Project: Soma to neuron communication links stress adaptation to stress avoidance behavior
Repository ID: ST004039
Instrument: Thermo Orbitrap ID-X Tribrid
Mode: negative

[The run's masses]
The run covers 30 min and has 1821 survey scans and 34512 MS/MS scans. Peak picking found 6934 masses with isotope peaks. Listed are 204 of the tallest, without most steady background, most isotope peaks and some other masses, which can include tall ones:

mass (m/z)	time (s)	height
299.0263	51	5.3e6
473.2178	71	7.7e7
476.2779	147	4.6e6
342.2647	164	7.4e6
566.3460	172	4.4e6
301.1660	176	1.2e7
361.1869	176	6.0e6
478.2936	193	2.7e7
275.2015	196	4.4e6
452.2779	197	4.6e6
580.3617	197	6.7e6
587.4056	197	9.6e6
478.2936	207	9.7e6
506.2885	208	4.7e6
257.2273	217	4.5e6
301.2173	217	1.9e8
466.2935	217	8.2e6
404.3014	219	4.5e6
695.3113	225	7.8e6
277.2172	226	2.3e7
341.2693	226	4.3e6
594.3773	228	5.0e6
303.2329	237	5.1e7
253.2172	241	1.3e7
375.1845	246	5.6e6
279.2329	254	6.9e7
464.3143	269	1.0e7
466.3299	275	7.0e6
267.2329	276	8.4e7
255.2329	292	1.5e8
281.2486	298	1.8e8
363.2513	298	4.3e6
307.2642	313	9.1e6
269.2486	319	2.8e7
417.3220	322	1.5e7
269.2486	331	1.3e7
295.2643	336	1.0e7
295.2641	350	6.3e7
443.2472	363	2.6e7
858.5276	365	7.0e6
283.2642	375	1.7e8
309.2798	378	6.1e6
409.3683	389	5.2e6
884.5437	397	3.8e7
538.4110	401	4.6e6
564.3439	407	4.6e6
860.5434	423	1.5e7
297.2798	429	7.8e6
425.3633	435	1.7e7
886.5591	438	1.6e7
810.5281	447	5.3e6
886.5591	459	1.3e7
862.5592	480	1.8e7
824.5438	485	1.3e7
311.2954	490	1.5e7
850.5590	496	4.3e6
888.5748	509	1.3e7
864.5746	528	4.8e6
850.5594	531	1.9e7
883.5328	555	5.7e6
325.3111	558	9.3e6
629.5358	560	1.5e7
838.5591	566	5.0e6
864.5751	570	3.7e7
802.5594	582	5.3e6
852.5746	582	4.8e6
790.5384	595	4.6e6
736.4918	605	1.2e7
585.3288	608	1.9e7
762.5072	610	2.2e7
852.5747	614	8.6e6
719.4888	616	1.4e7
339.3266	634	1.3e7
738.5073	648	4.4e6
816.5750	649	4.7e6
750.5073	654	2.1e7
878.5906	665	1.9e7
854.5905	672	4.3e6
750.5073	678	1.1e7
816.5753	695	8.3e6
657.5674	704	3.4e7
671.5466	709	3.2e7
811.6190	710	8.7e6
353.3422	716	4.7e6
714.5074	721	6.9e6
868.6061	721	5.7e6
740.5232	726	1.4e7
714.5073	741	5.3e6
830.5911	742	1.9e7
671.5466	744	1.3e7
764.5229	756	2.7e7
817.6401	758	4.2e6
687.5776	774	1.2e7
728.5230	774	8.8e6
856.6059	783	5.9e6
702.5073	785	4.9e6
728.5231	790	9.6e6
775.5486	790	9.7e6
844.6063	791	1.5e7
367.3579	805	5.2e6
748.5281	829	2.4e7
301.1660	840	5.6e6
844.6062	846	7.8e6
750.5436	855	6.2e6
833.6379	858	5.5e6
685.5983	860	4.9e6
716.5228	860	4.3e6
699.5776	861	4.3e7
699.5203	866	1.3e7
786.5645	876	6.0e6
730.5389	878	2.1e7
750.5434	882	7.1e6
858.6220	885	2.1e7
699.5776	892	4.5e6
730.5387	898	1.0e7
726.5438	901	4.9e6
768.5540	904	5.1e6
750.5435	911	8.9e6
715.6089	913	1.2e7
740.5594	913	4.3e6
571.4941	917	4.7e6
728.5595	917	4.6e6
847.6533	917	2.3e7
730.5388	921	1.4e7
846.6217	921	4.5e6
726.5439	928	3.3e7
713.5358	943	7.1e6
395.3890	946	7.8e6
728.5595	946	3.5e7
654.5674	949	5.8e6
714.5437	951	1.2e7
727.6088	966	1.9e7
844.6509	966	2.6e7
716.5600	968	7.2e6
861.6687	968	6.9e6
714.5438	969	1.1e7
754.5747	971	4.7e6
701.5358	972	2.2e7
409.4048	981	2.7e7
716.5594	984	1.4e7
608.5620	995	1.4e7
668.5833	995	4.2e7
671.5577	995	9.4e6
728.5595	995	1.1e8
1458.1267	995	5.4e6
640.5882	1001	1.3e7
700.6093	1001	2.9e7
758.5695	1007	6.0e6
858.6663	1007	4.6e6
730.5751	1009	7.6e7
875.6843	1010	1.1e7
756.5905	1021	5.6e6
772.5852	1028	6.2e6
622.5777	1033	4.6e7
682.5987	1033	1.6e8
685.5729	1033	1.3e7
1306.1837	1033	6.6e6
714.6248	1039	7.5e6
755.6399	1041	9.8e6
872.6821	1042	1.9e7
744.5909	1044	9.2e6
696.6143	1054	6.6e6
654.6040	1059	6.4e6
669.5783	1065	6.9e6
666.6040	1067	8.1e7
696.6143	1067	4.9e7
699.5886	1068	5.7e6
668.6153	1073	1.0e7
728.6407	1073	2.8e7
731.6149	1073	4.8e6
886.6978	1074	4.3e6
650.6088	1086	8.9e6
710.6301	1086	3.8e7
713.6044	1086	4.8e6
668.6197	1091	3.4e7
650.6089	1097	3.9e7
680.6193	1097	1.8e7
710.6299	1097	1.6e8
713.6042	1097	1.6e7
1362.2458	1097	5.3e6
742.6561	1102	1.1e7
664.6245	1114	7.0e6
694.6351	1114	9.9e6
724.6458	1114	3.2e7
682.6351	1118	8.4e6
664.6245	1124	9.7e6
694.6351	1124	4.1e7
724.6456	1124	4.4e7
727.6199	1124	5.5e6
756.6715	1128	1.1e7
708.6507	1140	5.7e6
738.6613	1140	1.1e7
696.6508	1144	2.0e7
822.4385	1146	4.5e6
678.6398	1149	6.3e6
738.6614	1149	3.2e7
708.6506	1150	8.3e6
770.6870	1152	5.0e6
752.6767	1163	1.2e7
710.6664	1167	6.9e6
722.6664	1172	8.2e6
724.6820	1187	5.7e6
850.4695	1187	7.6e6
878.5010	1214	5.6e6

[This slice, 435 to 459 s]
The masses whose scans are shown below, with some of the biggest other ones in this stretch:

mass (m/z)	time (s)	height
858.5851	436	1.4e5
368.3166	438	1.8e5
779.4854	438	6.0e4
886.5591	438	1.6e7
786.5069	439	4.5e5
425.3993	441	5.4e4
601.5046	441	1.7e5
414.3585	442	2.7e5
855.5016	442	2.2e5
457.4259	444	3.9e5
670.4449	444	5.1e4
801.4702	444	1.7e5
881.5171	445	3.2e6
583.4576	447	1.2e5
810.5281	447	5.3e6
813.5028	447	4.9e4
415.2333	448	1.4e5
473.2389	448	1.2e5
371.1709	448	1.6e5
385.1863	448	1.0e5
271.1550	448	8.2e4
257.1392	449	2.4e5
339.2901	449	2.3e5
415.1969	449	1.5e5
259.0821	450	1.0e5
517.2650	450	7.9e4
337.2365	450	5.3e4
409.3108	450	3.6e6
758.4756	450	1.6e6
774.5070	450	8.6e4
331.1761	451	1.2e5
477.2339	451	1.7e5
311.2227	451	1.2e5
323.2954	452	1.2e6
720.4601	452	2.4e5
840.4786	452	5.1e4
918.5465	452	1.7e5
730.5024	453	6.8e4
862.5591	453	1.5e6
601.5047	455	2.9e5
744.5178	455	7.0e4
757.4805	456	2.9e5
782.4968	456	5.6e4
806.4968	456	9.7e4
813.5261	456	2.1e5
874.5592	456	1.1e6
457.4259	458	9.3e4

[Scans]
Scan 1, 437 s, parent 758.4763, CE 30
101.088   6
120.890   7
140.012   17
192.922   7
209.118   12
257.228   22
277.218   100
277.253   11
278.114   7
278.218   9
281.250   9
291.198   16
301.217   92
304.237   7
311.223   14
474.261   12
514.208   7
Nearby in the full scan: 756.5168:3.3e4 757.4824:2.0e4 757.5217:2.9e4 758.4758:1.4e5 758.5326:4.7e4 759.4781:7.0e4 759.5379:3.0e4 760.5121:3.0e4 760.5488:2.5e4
Level 3: PE 18:3_20:5 | C43H70NO8P | [M-H]-.

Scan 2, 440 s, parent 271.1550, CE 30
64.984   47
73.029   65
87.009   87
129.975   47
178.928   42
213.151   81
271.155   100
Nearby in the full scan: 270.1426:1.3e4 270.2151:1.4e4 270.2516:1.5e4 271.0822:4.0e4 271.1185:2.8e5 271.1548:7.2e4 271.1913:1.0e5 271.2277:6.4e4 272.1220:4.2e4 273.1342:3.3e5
Assigned ions: 87.009 C3H3O3-, 73.029 C3H5O2-. Tentative composition C14H23O5-. The spectrum may be mixed.

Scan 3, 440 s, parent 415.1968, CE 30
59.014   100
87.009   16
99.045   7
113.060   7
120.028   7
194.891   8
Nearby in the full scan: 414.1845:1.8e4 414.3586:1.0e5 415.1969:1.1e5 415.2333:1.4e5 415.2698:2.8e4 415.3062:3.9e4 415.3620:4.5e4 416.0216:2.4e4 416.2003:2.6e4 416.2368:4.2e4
Fragments: 99.045 C5H7O2-, 87.009 C3H3O3-, 59.014 C2H3O2-. Tentative composition C20H31O9-. The spectrum may be mixed.

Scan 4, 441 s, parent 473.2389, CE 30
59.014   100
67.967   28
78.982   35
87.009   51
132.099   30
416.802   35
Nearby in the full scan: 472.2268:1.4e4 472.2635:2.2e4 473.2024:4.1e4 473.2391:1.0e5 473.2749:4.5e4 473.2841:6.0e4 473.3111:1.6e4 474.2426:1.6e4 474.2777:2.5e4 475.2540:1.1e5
Tentative composition C23H37O10-. This ion alone may not settle the call. The spectrum may be mixed.

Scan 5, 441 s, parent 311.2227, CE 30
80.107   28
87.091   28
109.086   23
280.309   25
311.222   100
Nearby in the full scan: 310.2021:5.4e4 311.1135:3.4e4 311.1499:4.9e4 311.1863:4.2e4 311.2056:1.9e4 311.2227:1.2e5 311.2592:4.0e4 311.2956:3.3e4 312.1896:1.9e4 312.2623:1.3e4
Tentative composition C18H31O4-. A better scan would help confirm this. The spectrum may be mixed.

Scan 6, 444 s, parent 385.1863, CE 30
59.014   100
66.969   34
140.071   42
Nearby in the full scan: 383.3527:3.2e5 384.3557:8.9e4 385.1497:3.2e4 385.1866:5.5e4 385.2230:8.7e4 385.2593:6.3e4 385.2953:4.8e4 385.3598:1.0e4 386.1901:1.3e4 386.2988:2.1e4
Tentative composition C19H29O8-. The spectrum may be mixed.

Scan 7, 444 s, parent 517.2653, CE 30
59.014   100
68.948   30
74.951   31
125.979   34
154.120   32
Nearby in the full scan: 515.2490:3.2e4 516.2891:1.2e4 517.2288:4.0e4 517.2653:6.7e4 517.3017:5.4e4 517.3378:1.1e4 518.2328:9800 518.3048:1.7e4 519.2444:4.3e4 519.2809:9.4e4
Tentative composition C25H41O11-. This ion alone may not settle the call. Much of the strong signal is not assigned to this ion. The spectrum may be mixed.

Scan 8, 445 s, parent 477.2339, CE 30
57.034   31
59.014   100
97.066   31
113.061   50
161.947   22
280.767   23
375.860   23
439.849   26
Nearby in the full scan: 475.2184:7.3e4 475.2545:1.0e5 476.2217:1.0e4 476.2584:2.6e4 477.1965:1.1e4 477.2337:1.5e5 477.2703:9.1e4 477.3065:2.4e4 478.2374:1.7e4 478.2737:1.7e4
Fragment formulas: 113.061 C6H9O2-, 59.014 C2H3O2-, 57.034 C3H5O-. Tentative composition C22H37O11-.

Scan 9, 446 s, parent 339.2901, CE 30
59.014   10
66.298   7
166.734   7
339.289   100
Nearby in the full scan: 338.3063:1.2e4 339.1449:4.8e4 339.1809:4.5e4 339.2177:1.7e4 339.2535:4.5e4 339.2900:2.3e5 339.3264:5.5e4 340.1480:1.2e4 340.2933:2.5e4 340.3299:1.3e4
Tentative composition C21H39O3-. A better scan would help confirm this.

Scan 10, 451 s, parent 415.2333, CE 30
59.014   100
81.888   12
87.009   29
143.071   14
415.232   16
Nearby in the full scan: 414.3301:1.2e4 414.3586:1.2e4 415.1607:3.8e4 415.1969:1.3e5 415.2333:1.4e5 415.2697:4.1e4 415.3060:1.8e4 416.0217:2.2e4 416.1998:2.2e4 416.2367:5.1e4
The ion is C21H35O8-.

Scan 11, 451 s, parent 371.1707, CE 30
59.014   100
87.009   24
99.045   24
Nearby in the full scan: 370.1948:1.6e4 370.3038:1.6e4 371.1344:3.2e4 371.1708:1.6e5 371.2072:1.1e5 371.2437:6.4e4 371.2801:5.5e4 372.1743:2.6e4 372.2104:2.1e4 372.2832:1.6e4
Assigned product ions: 99.045 C5H7O2-, 87.009 C3H3O3-, 59.014 C2H3O2-. The ion is C18H27O8-.

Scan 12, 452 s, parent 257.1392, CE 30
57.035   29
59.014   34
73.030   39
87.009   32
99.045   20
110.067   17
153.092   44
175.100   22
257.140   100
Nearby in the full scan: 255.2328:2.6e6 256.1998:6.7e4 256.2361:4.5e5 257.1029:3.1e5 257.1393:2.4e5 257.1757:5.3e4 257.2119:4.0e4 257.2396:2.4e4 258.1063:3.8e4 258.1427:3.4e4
The ion is C13H21O5-.

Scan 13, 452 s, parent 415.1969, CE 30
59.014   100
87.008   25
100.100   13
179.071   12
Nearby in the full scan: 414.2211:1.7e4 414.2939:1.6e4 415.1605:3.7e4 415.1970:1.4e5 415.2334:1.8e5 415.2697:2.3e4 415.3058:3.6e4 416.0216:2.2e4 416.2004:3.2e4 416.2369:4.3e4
The ion is C20H31O9-.

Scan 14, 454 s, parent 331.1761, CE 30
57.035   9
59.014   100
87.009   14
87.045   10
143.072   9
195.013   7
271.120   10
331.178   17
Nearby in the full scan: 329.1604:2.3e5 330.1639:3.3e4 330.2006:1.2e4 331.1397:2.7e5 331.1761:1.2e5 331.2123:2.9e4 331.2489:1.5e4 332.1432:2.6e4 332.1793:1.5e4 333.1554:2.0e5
Assigned product ions: 87.045 C4H7O2-, 87.009 C3H3O3-, 59.014 C2H3O2-. The ion is C16H27O7-.

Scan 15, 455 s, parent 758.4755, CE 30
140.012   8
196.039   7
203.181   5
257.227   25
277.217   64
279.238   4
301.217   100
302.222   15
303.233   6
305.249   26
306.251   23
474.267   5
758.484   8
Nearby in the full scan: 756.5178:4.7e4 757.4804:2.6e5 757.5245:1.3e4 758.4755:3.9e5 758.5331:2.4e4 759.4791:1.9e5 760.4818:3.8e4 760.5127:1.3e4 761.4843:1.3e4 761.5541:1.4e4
Lipid: PE 18:3_20:5 (C43H70NO8P, [M-H]-).

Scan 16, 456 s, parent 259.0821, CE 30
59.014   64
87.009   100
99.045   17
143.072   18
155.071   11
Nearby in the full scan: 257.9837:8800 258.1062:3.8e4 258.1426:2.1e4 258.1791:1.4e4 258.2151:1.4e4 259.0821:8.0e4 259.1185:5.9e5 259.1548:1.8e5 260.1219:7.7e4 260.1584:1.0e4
The ion is C11H15O7-.

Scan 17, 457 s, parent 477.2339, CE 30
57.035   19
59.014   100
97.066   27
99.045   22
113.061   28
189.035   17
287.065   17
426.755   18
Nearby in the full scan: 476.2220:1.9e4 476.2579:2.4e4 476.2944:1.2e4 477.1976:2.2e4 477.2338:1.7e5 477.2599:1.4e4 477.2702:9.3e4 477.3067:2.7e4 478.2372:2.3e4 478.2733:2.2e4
Assigned ions: 113.061 C6H9O2-, 99.045 C5H7O2-, 97.066 C6H9O-, 59.014 C2H3O2-. Tentative composition C22H37O11-.

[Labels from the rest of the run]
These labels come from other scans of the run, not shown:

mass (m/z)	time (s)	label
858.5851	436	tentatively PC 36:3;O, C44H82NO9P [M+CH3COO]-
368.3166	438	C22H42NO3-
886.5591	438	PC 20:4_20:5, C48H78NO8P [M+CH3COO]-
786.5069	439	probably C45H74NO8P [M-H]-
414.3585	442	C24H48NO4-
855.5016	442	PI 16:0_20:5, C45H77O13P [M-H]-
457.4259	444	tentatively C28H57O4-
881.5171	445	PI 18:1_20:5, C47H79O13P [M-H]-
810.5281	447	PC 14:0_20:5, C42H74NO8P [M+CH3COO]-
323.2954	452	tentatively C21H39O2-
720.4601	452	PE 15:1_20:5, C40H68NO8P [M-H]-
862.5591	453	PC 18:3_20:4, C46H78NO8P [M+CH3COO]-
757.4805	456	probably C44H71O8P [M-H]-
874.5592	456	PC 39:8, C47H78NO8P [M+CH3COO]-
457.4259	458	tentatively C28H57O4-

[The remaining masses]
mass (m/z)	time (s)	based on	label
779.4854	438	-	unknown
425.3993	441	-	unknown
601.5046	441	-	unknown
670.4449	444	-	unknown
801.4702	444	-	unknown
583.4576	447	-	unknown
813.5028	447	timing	probably [M+NO3]- of the molecule that gives 810.5281 (PC 14:0_20:5)
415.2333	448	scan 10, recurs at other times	C21H35O8- (perhaps background, or a peak's tail)
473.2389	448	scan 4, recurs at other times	tentatively C23H37O10- (the spectrum may be mixed) (perhaps background, or a peak's tail)
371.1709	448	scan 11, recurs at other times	C18H27O8- (perhaps background, or a peak's tail)
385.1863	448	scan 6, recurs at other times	tentatively C19H29O8- (the spectrum may be mixed) (perhaps background, or a peak's tail)
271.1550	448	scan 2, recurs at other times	tentatively C14H23O5- (the spectrum may be mixed) (perhaps background, or a peak's tail)
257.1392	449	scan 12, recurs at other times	C13H21O5- (perhaps background, or a peak's tail)
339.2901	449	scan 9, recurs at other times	tentatively C21H39O3- (perhaps background, or a peak's tail)
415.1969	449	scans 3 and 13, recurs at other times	tentatively C20H31O9- (the spectrum may be mixed) (perhaps background, or a peak's tail)
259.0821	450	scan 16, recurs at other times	C11H15O7- (perhaps background, or a peak's tail)
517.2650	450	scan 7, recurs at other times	tentatively C25H41O11- (the spectrum may be mixed) (perhaps background, or a peak's tail)
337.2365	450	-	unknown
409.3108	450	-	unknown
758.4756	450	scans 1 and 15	PE 18:3_20:5, C43H70NO8P [M-H]-
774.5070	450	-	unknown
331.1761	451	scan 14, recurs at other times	C16H27O7- (perhaps background, or a peak's tail)
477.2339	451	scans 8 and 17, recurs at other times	tentatively C22H37O11- (perhaps background, or a peak's tail)
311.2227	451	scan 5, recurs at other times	tentatively C18H31O4- (the spectrum may be mixed) (perhaps background, or a peak's tail)
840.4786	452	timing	probably [M-H+CH3COONa]- of the molecule that gives 758.4756 (PE 18:3_20:5)
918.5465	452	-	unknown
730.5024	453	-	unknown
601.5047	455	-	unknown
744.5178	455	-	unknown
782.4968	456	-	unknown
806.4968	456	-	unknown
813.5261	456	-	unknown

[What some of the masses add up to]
- At 447 s, 2 masses probably come from one molecule, PC 14:0_20:5 (C42H74NO8P): 810.5281 [M+CH3COO]- and 813.5028 [M+NO3]-.
- At 450 s, 2 masses probably come from one molecule, PE 18:3_20:5 (C43H70NO8P): 758.4756 [M-H]- and 840.4786 [M-H+CH3COONa]-.